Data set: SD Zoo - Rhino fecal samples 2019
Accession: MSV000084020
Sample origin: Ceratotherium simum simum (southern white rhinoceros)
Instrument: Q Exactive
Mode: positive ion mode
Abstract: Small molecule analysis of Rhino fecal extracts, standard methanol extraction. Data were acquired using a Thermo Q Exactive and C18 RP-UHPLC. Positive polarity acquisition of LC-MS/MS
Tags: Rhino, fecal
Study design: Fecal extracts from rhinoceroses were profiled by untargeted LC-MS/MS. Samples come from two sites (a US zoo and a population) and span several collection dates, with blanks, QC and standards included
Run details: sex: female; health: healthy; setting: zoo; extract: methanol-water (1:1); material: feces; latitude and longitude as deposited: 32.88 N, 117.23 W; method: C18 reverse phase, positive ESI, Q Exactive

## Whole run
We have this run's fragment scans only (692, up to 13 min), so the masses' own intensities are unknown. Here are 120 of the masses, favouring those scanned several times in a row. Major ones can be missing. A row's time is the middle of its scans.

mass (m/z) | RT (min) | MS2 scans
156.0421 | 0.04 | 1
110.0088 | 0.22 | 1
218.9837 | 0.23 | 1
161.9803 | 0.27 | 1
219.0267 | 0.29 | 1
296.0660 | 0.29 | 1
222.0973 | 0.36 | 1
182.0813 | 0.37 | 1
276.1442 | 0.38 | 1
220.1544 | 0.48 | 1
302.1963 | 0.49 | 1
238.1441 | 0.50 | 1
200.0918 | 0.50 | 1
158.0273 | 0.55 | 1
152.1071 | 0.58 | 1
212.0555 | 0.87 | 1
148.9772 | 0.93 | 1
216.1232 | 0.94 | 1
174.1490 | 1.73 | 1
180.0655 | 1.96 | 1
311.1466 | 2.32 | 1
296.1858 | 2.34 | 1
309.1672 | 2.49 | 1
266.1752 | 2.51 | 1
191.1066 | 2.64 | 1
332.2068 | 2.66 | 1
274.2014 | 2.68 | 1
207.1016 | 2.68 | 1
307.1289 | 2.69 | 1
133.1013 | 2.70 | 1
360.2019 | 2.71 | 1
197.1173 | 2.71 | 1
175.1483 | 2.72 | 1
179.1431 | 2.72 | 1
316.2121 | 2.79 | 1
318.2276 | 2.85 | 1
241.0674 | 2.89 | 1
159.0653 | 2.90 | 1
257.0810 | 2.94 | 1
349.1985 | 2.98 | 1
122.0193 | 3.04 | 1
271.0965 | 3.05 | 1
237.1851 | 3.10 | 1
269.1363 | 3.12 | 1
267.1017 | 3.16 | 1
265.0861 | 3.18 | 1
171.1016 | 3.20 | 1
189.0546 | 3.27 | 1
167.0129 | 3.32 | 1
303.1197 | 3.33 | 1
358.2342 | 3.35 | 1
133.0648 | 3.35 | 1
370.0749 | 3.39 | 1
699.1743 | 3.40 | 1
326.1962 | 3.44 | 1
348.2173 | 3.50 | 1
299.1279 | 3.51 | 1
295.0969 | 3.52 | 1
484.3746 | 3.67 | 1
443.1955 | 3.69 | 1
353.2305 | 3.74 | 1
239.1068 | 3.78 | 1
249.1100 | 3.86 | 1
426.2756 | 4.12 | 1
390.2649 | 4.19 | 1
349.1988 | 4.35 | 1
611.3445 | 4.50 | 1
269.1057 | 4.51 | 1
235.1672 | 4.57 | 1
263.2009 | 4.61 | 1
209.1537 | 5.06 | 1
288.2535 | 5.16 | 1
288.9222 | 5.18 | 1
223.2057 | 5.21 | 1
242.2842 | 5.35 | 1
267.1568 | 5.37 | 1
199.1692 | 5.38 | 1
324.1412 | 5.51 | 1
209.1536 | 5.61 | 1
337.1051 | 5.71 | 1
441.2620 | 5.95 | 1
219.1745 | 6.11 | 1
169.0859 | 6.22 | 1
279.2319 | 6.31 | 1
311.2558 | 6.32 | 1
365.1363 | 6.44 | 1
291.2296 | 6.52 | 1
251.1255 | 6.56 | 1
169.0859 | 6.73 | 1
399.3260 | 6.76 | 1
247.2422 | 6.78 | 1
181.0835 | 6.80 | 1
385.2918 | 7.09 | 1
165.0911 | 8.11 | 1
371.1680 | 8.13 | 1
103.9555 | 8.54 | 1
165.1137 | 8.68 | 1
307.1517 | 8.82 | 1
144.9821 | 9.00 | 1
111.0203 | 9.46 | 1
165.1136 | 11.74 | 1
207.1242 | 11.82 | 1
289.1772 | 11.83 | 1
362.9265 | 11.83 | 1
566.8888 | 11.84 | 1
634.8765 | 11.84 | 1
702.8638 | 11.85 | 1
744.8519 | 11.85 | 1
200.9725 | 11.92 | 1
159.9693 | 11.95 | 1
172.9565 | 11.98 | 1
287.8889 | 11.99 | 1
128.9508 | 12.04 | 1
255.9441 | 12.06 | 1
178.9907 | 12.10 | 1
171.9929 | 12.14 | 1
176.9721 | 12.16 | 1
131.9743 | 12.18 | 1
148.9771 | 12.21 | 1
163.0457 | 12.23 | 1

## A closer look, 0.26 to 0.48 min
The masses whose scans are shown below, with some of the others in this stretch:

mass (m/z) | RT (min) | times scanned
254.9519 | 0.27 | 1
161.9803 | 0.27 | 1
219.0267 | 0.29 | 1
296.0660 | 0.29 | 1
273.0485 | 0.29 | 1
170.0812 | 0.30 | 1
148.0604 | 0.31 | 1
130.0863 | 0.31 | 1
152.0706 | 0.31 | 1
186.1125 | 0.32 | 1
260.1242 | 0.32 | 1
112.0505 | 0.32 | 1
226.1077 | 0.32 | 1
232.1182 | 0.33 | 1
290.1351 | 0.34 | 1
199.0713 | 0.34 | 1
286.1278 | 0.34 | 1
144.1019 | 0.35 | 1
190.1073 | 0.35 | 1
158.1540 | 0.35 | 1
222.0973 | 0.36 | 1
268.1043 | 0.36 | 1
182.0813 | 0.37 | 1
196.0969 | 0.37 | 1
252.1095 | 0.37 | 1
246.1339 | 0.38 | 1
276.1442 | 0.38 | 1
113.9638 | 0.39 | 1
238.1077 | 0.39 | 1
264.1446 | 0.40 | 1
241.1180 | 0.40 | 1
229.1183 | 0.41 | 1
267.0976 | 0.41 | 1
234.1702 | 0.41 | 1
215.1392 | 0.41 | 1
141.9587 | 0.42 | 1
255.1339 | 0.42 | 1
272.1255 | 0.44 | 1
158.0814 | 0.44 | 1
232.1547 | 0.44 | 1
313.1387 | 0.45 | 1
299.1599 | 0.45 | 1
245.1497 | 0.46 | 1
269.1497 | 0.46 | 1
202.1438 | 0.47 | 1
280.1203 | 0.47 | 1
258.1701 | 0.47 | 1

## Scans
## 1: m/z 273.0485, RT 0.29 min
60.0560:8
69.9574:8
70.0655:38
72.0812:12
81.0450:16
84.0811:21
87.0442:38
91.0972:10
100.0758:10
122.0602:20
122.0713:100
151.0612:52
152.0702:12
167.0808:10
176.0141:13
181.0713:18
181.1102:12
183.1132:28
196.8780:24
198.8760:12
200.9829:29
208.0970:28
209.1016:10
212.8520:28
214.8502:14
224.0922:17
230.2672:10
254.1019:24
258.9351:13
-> Low-mass fragments fit 151.0612 C6H7N4O+, 122.0713 C6H8N3+, 122.0602 C7H8NO+, 87.0442 C4H7O2+, 81.0450 C4H5N2+, 72.0812 C4H10N+, 70.0655 C4H8N+. Possible markers: 70.0655 (proline immonium).

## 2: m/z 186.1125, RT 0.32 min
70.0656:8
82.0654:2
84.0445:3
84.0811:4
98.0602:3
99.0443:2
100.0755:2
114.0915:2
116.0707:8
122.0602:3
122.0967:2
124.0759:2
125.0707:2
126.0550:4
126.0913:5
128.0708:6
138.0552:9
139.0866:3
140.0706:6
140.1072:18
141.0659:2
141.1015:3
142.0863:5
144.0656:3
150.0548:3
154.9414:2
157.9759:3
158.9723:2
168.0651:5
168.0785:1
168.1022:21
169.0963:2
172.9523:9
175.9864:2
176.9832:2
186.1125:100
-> Ion C9H16NO3+, likely [M+H]+ of C9H15NO3; structure open. Confidence 0.80.
Fragment ions: 70.0656 C4H8N+ | 82.0654 C5H8N+ | 84.0445 C4H6NO+ | 84.0811 C5H10N+ | 98.0602 C5H8NO+ (C4H8O2 lost) | 99.0443 C5H7O2+ (C4H9NO lost) | 100.0755 C5H10NO+ (C4H6O2 lost) | 114.0915 C6H12NO+ (C3H4O2 lost) | 116.0707 C5H10NO2+ (C4H6O lost) | 122.0602 C7H8NO+ | 122.0967 C8H12N+ (CH2O2 + H2O lost) | 124.0759 C7H10NO+ (C2H6O2 lost) | 126.0550 C6H8NO2+ (C3H8O lost) | 126.0913 C7H12NO+ (C2H4O2 lost) | 128.0708 C6H10NO2+ (C3H6O lost) | 138.0552 C7H8NO2+ | 140.0706 C7H10NO2+ (C2H6O lost) | 140.1072 C8H14NO+ (CH2O2 lost) | 142.0863 C7H12NO2+ (C2H4O lost) | 144.0656 C6H10NO3+ (C3H6 lost) | 168.1022 C9H14NO2+ (H2O lost) | 186.1125 C9H16NO3+ (precursor)

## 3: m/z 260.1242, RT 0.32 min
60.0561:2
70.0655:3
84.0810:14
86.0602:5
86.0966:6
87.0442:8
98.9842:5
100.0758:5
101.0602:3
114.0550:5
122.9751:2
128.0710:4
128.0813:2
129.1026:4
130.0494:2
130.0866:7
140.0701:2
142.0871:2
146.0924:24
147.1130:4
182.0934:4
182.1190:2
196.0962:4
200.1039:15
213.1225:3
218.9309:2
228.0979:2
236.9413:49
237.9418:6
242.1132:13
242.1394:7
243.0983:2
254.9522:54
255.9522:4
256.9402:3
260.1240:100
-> The ion is C10H18N3O5+. This scan alone may not settle the call.

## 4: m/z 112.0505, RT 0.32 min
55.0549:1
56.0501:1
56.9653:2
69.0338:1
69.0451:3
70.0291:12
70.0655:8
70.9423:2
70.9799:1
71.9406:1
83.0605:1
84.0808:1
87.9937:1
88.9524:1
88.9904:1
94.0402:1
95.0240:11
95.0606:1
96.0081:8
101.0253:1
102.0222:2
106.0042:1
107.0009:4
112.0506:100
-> The ion is C4H6N3O+. This scan alone may not settle the call.

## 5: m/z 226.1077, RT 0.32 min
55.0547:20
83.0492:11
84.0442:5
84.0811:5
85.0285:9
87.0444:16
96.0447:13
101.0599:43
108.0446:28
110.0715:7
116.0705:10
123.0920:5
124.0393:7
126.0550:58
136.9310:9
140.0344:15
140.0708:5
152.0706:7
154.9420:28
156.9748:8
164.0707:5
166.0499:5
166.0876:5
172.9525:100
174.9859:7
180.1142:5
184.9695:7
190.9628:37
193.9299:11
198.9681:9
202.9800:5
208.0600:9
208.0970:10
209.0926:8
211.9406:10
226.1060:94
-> Losses from the precursor: H2O to 208.0970. Low-mass fragments fit 152.0706 C8H10NO2+, 140.0708 C7H10NO2+, 140.0344 C6H6NO3+, 126.0550 C6H8NO2+, 124.0393 C6H6NO2+, 116.0705 C5H10NO2+, 110.0715 C5H8N3+, 108.0446 C6H6NO+, 101.0599 C5H9O2+, 96.0447 C5H6NO+, 87.0444 C4H7O2+, 85.0285 C4H5O2+, 84.0811 C5H10N+, 83.0492 C5H7O+, 55.0547 C4H7+.

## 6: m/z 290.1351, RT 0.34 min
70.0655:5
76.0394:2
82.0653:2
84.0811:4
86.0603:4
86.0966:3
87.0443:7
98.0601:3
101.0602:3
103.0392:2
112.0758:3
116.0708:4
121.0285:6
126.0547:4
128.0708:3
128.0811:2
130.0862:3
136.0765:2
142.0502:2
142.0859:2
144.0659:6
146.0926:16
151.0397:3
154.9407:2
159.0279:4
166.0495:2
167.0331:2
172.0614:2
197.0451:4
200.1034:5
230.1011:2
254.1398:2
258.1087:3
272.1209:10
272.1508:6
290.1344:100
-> Ion formula probably C11H20N3O6+. This spectrum alone may not be enough to confirm it. Confidence 0.63.
Fragment ions: 70.0655 C4H8N+ | 76.0394 C2H6NO2+ | 82.0653 C5H8N+ | 84.0811 C5H10N+ | 86.0603 C4H8NO+ | 86.0966 C5H12N+ | 87.0443 C4H7O2+ | 98.0601 C5H8NO+ | 101.0602 C5H9O2+ | 103.0392 C4H7O3+ | 112.0758 C6H10NO+ | 116.0708 C5H10NO2+ | 121.0285 C7H5O2+ | 126.0547 C6H8NO2+ | 128.0708 C6H10NO2+ | 128.0811 C5H10N3O+ | 130.0862 C6H12NO2+ | 136.0765 C8H10NO+ | 142.0502 C6H8NO3+ | 142.0859 C7H12NO2+ | 144.0659 C6H10NO3+ | 146.0926 C5H12N3O2+ | 151.0397 C8H7O3+ | 159.0279 C4H5N3O4+• | 166.0495 C8H8NO3+ | 167.0331 C8H7O4+ | 172.0614 C7H10NO4+ | 197.0451 C9H9O5+ | 200.1034 C8H14N3O3+ (C3H6O3 lost) | 258.1087 C10H16N3O5+ (CH4O lost) | 290.1344 C11H20N3O6+ (precursor)

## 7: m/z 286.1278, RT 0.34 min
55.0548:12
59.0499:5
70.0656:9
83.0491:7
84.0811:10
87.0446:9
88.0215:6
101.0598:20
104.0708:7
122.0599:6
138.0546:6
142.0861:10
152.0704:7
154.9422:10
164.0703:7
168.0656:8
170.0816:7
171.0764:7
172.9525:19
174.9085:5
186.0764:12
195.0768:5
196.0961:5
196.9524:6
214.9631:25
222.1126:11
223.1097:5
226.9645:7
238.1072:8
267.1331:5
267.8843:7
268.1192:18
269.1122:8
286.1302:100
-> Ion formula probably C13H20NO6+. Confidence 0.64.
Fragment ions: 55.0548 C4H7+ | 59.0499 C3H7O+ | 70.0656 C4H8N+ | 83.0491 C5H7O+ | 84.0811 C5H10N+ | 87.0446 C4H7O2+ | 101.0598 C5H9O2+ | 104.0708 C4H10NO2+ | 122.0599 C7H8NO+ | 138.0546 C7H8NO2+ | 142.0861 C7H12NO2+ | 152.0704 C8H10NO2+ | 164.0703 C9H10NO2+ | 168.0656 C8H10NO3+ | 170.0816 C8H12NO3+ | 186.0764 C8H12NO4+ | 196.0961 C10H14NO3+ (C3H6O3 lost) | 222.1126 C12H16NO3+ (CH2O2 + H2O lost) | 238.1072 C12H16NO4+ (CH4O2 lost) | 286.1302 C13H20NO6+ (precursor)

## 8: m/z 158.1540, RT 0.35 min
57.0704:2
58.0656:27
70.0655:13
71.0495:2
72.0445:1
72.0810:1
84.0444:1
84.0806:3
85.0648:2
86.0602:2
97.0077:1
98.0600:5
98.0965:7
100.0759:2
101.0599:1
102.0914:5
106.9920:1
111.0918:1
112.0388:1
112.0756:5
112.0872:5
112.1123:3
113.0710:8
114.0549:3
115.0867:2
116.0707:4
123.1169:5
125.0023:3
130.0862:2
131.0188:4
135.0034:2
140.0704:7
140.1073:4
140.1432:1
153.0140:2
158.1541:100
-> [M+H]+ of C9H19NO; best candidate, uncertain: 2,2,6,6-Tetramethyl-4-piperidinol, CC1(C)CC(O)CC(C)(C)N1. Confidence 0.64.
Fragment ions: 57.0704 C4H9+ | 58.0656 C3H8N+ | 70.0655 C4H8N+ (C5H12O lost) | 71.0495 C4H7O+ (C5H13N lost) | 72.0445 C3H6NO+ (C6H14 lost) | 72.0810 C4H10N+ (C5H10O lost) | 84.0806 C5H10N+ (C4H10O lost) | 85.0648 C5H9O+ (C4H11N lost) | 86.0602 C4H8NO+ (C5H12 lost) | 98.0965 C6H12N+ (C3H8O lost) | 100.0759 C5H10NO+ (C4H10 lost) | 102.0914 C5H12NO+ (C4H8 lost) | 112.1123 C7H14N+ (C2H6O lost) | 123.1169 C9H15+ (H2O + NH3 lost) | 140.1432 C9H18N+ (H2O lost) | 158.1541 C9H20NO+ (precursor)
Structure candidates for C9H19NO [M+H]+, most likely first: 2,2,6,6-Tetramethyl-4-piperidinol, CC1(C)CC(O)CC(C)(C)N1: 64% | other: 36%

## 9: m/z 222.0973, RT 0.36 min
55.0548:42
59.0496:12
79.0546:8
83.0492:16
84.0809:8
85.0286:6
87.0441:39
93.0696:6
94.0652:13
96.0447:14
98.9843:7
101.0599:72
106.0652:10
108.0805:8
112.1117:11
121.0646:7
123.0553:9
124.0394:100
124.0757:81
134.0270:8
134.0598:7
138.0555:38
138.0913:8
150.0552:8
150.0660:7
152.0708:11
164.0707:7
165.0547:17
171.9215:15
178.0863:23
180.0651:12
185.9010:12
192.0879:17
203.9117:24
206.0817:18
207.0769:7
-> Ion formula probably C8H16NO6+. Confidence 0.70.
Fragment ions: 55.0548 C4H7+ | 59.0496 C3H7O+ | 79.0546 C6H7+ | 83.0492 C5H7O+ | 84.0809 C5H10N+ | 85.0286 C4H5O2+ | 87.0441 C4H7O2+ | 93.0696 C7H9+ | 94.0652 C6H8N+ | 96.0447 C5H6NO+ | 101.0599 C5H9O2+ | 106.0652 C7H8N+ | 108.0805 C7H10N+ | 124.0394 C6H6NO2+ | 124.0757 C7H10NO+ | 138.0555 C7H8NO2+ | 150.0552 C8H8NO2+

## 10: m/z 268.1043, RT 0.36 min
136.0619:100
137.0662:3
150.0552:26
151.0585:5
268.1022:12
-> Likely Adenosine, Nc1ncnc2c1ncn2C1OC(CO)C(O)C1O (C10H13N5O4, [M+H]+). Confidence 0.76. Class: Purine nucleosides.
Fragment ions: 136.0619 C5H6N5+ protonated adenine | 150.0552 C8H8NO2+ | 268.1022 C10H14N5O4+ (precursor)
Structure candidates for C10H13N5O4 [M+H]+, most likely first: Adenosine, Nc1ncnc2c1ncn2C1OC(CO)C(O)C1O: 76% | other: 24%

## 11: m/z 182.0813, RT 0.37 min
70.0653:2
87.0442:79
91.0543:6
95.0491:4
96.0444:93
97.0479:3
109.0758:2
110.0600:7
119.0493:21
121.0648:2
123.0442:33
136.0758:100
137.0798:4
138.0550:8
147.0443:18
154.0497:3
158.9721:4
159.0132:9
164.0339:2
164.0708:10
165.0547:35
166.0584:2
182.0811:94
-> [M+H]+ of C9H11NO3; best candidate, uncertain: Tyrosine, NC(Cc1ccc(O)cc1)C(=O)O. Confidence 0.66.
Fragment ions: 87.0442 C4H7O2+ (C5H5NO lost) | 91.0543 C7H7+ (C2H5NO3 lost) | 96.0444 C5H6NO+ (C4H6O2 lost) | 110.0600 C6H8NO+ (C3H4O2 lost) | 119.0493 C8H7O+ (CH5NO2 lost) | 123.0442 C7H7O2+ (C2H5NO lost) | 136.0758 C8H10NO+ (CH2O2 lost) | 138.0550 C7H8NO2+ (C2H4O lost) | 147.0443 C9H7O2+ (H2O + NH3 lost) | 164.0708 C9H10NO2+ (H2O lost) | 165.0547 C9H9O3+ (NH3 lost) | 182.0811 C9H12NO3+ (precursor)
Structure candidates for C9H11NO3 [M+H]+, most likely first: Tyrosine, NC(Cc1ccc(O)cc1)C(=O)O: 66% | other: 34%

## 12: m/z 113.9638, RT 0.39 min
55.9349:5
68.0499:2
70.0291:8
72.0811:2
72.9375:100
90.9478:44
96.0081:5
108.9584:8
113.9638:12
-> Probably not a sample metabolite as such: iron adduct ion, FeC2H4NO+. Confidence 0.97.

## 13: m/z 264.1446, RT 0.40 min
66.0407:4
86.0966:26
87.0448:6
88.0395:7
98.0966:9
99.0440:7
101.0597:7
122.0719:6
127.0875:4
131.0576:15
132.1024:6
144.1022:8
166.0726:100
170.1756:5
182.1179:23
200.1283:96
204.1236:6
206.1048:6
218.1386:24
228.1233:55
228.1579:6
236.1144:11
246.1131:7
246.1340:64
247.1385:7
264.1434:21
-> Ion C11H22NO6+, likely [M+H]+ of C11H21NO6; structure open. Confidence 0.93. Class: Carboxylic acids and derivatives.
Fragment ions: 86.0966 C5H12N+ | 87.0448 C4H7O2+ | 88.0395 C3H6NO2+ | 98.0966 C6H12N+ | 99.0440 C5H7O2+ | 101.0597 C5H9O2+ | 132.1024 C6H14NO2+ | 144.1022 C7H14NO2+ | 182.1179 C10H16NO2+ | 200.1283 C10H18NO3+ (CH2O2 + H2O lost) | 204.1236 C9H18NO4+ (C2H4O2 lost) | 218.1386 C10H20NO4+ (CH2O2 lost) | 228.1233 C11H18NO4+ (2 H2O lost) | 246.1340 C11H20NO5+ (H2O lost) | 264.1434 C11H22NO6+ (precursor)
Structure candidates for C11H21NO6 [M+H]+, most likely first: CC(C)CC(NCC(=O)C(O)C(O)CO)C(=O)O: 19% | CC(C)CC(NCC1(O)OCC(O)C1O)C(=O)O (in silico): 6% | other: 75%

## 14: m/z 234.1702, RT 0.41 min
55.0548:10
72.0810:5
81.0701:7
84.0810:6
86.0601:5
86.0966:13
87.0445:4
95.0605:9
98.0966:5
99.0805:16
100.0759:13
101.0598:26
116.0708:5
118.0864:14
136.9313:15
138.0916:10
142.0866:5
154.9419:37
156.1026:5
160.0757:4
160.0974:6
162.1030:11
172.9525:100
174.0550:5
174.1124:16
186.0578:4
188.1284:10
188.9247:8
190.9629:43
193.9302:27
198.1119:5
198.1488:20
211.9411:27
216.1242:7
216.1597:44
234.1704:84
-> Ion C11H24NO4+, likely [M+H]+ of C11H23NO4; structure open.

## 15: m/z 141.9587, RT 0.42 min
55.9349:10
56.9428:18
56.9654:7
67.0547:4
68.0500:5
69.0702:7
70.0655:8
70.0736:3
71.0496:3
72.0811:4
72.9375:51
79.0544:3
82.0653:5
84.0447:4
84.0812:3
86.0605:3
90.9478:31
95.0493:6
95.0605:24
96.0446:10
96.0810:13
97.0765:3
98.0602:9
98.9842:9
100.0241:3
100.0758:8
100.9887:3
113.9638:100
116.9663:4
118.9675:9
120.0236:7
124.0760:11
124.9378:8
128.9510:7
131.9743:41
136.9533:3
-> Reads as inorganic or metal-containing ion. Confidence 0.80.

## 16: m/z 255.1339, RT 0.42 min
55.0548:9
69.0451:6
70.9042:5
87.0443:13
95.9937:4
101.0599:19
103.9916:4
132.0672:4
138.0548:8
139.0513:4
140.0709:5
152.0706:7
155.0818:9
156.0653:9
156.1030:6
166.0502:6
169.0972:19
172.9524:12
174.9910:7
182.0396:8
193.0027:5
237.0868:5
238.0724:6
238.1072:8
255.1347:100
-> Ion formula probably C12H19N2O4+. Confidence 0.71.
Fragment ions: 55.0548 C4H7+ | 69.0451 C3H5N2+ | 87.0443 C4H7O2+ | 101.0599 C5H9O2+ | 138.0548 C7H8NO2+ | 139.0513 C6H7N2O2+ | 140.0709 C7H10NO2+ | 152.0706 C8H10NO2+ | 155.0818 C7H11N2O2+ | 156.0653 C7H10NO3+ (C5H9NO lost) | 156.1030 C8H14NO2+ (C4H5NO2 lost) | 166.0502 C8H8NO3+ (C4H11NO lost) | 169.0972 C8H13N2O2+ (C4H6O2 lost) | 238.1072 C12H16NO4+ (NH3 lost) | 255.1347 C12H19N2O4+ (precursor)

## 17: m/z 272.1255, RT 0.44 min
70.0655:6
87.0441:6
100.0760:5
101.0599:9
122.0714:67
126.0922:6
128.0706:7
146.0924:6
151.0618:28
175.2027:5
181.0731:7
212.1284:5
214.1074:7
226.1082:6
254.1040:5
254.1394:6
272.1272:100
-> Comes out with scan 14, and together they fit one molecule, C11H23NO4, as [M+H]+ there and [M+K]+ here. Without that clue: Low-mass fragments fit 151.0618 C6H7N4O+, 146.0924 C5H12N3O2+, 128.0706 C6H10NO2+, 122.0714 C6H8N3+, 101.0599 C5H9O2+, 100.0760 C5H10NO+, 87.0441 C4H7O2+, 70.0655 C4H8N+.

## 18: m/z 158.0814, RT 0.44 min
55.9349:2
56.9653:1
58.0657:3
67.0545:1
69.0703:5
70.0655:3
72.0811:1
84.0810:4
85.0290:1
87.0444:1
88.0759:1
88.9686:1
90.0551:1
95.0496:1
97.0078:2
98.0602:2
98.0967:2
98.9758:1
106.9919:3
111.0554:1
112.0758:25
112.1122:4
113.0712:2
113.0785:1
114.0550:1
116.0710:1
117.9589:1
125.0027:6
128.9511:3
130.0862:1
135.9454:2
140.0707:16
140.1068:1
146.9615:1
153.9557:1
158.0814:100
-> Ion C7H12NO3+, likely [M+H]+ of C7H11NO3; structure open. Confidence 0.82.
Fragment ions: 58.0657 C3H8N+ | 69.0703 C5H9+ (C2H3NO3 lost) | 70.0655 C4H8N+ (C3H4O3 lost) | 84.0810 C5H10N+ (C2H2O3 lost) | 90.0551 C3H8NO2+ (C4H4O lost) | 98.0602 C5H8NO+ (C2H4O2 lost) | 112.0758 C6H10NO+ (CH2O2 lost) | 114.0550 C5H8NO2+ (C2H4O lost) | 130.0862 C6H12NO2+ (CO lost) | 140.0707 C7H10NO2+ (H2O lost) | 158.0814 C7H12NO3+ (precursor)

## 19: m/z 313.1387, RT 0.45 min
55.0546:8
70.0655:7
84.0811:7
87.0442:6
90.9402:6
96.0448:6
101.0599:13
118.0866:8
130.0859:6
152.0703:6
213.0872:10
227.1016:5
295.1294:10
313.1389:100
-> Ion formula probably C14H21N2O6+. This scan alone may not settle the call. Confidence 0.74.
Fragment ions: 55.0546 C4H7+ | 70.0655 C4H8N+ | 84.0811 C5H10N+ | 87.0442 C4H7O2+ | 96.0448 C5H6NO+ | 101.0599 C5H9O2+ | 118.0866 C5H12NO2+ | 130.0859 C6H12NO2+ | 152.0703 C8H10NO2+ | 213.0872 C9H13N2O4+ | 295.1294 C14H19N2O5+ (H2O lost) | 313.1389 C14H21N2O6+ (precursor)
Structure candidates for C14H20N2O6 [M+H]+, most likely first: CC(C)(C)OC(=O)N1CCCC1C(=O)ON1C(=O)CCC1=O: 10% | other: 90%

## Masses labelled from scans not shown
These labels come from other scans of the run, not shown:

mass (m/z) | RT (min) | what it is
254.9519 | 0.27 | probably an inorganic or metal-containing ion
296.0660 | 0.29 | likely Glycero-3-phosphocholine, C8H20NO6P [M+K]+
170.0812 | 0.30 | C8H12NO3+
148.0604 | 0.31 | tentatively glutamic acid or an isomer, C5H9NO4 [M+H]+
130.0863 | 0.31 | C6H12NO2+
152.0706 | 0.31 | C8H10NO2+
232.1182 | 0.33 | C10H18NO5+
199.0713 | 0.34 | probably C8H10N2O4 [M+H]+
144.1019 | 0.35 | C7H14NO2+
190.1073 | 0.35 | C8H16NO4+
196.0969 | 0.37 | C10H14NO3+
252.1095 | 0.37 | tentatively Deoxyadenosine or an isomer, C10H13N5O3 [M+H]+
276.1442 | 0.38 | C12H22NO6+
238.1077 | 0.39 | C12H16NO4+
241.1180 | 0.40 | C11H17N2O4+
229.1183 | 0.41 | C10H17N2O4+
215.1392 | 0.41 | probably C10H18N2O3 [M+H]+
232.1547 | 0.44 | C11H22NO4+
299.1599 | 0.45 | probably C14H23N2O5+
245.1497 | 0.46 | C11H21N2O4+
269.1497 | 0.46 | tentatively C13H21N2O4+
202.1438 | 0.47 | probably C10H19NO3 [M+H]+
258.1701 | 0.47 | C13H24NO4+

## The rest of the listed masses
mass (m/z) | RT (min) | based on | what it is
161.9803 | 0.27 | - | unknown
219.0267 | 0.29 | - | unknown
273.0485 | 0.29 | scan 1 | unknown
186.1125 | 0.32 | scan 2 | probably C9H15NO3 [M+H]+
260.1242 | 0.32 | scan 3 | probably C10H18N3O5+
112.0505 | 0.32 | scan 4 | probably C4H6N3O+
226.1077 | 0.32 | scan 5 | unknown
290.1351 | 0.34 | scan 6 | tentatively C11H20N3O6+
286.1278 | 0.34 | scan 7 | tentatively C13H20NO6+
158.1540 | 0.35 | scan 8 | tentatively 2,2,6,6-Tetramethyl-4-piperidinol, C9H19NO [M+H]+, usually a lab contaminant
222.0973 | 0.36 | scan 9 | tentatively C8H16NO6+
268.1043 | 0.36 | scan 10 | likely Adenosine, C10H13N5O4 [M+H]+
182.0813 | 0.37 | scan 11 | tentatively Tyrosine, C9H11NO3 [M+H]+
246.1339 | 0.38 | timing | probably [M+H-H2O]+ of the molecule that gives 264.1446 (C11H21NO6)
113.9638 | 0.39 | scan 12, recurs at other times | probably an iron adduct ion (perhaps background, or a peak's tail)
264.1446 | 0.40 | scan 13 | probably C11H21NO6 [M+H]+
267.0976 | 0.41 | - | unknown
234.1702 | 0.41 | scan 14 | probably C11H23NO4 [M+H]+
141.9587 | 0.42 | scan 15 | probably an inorganic or metal-containing ion
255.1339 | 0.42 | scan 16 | tentatively C12H19N2O4+
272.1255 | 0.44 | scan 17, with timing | probably [M+K]+ of the molecule that gives 234.1702 (C11H23NO4)
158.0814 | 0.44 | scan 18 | probably C7H11NO3 [M+H]+
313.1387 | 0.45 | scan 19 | tentatively C14H21N2O6+
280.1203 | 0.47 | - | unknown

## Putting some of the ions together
- At 0.40 min, 2 masses probably come from one molecule, C11H21NO6: 264.1446 [M+H]+ and 246.1339 [M+H-H2O]+.
- At 0.41 min, 2 masses probably come from one molecule, C11H23NO4: 234.1702 [M+H]+ and 272.1255 [M+K]+.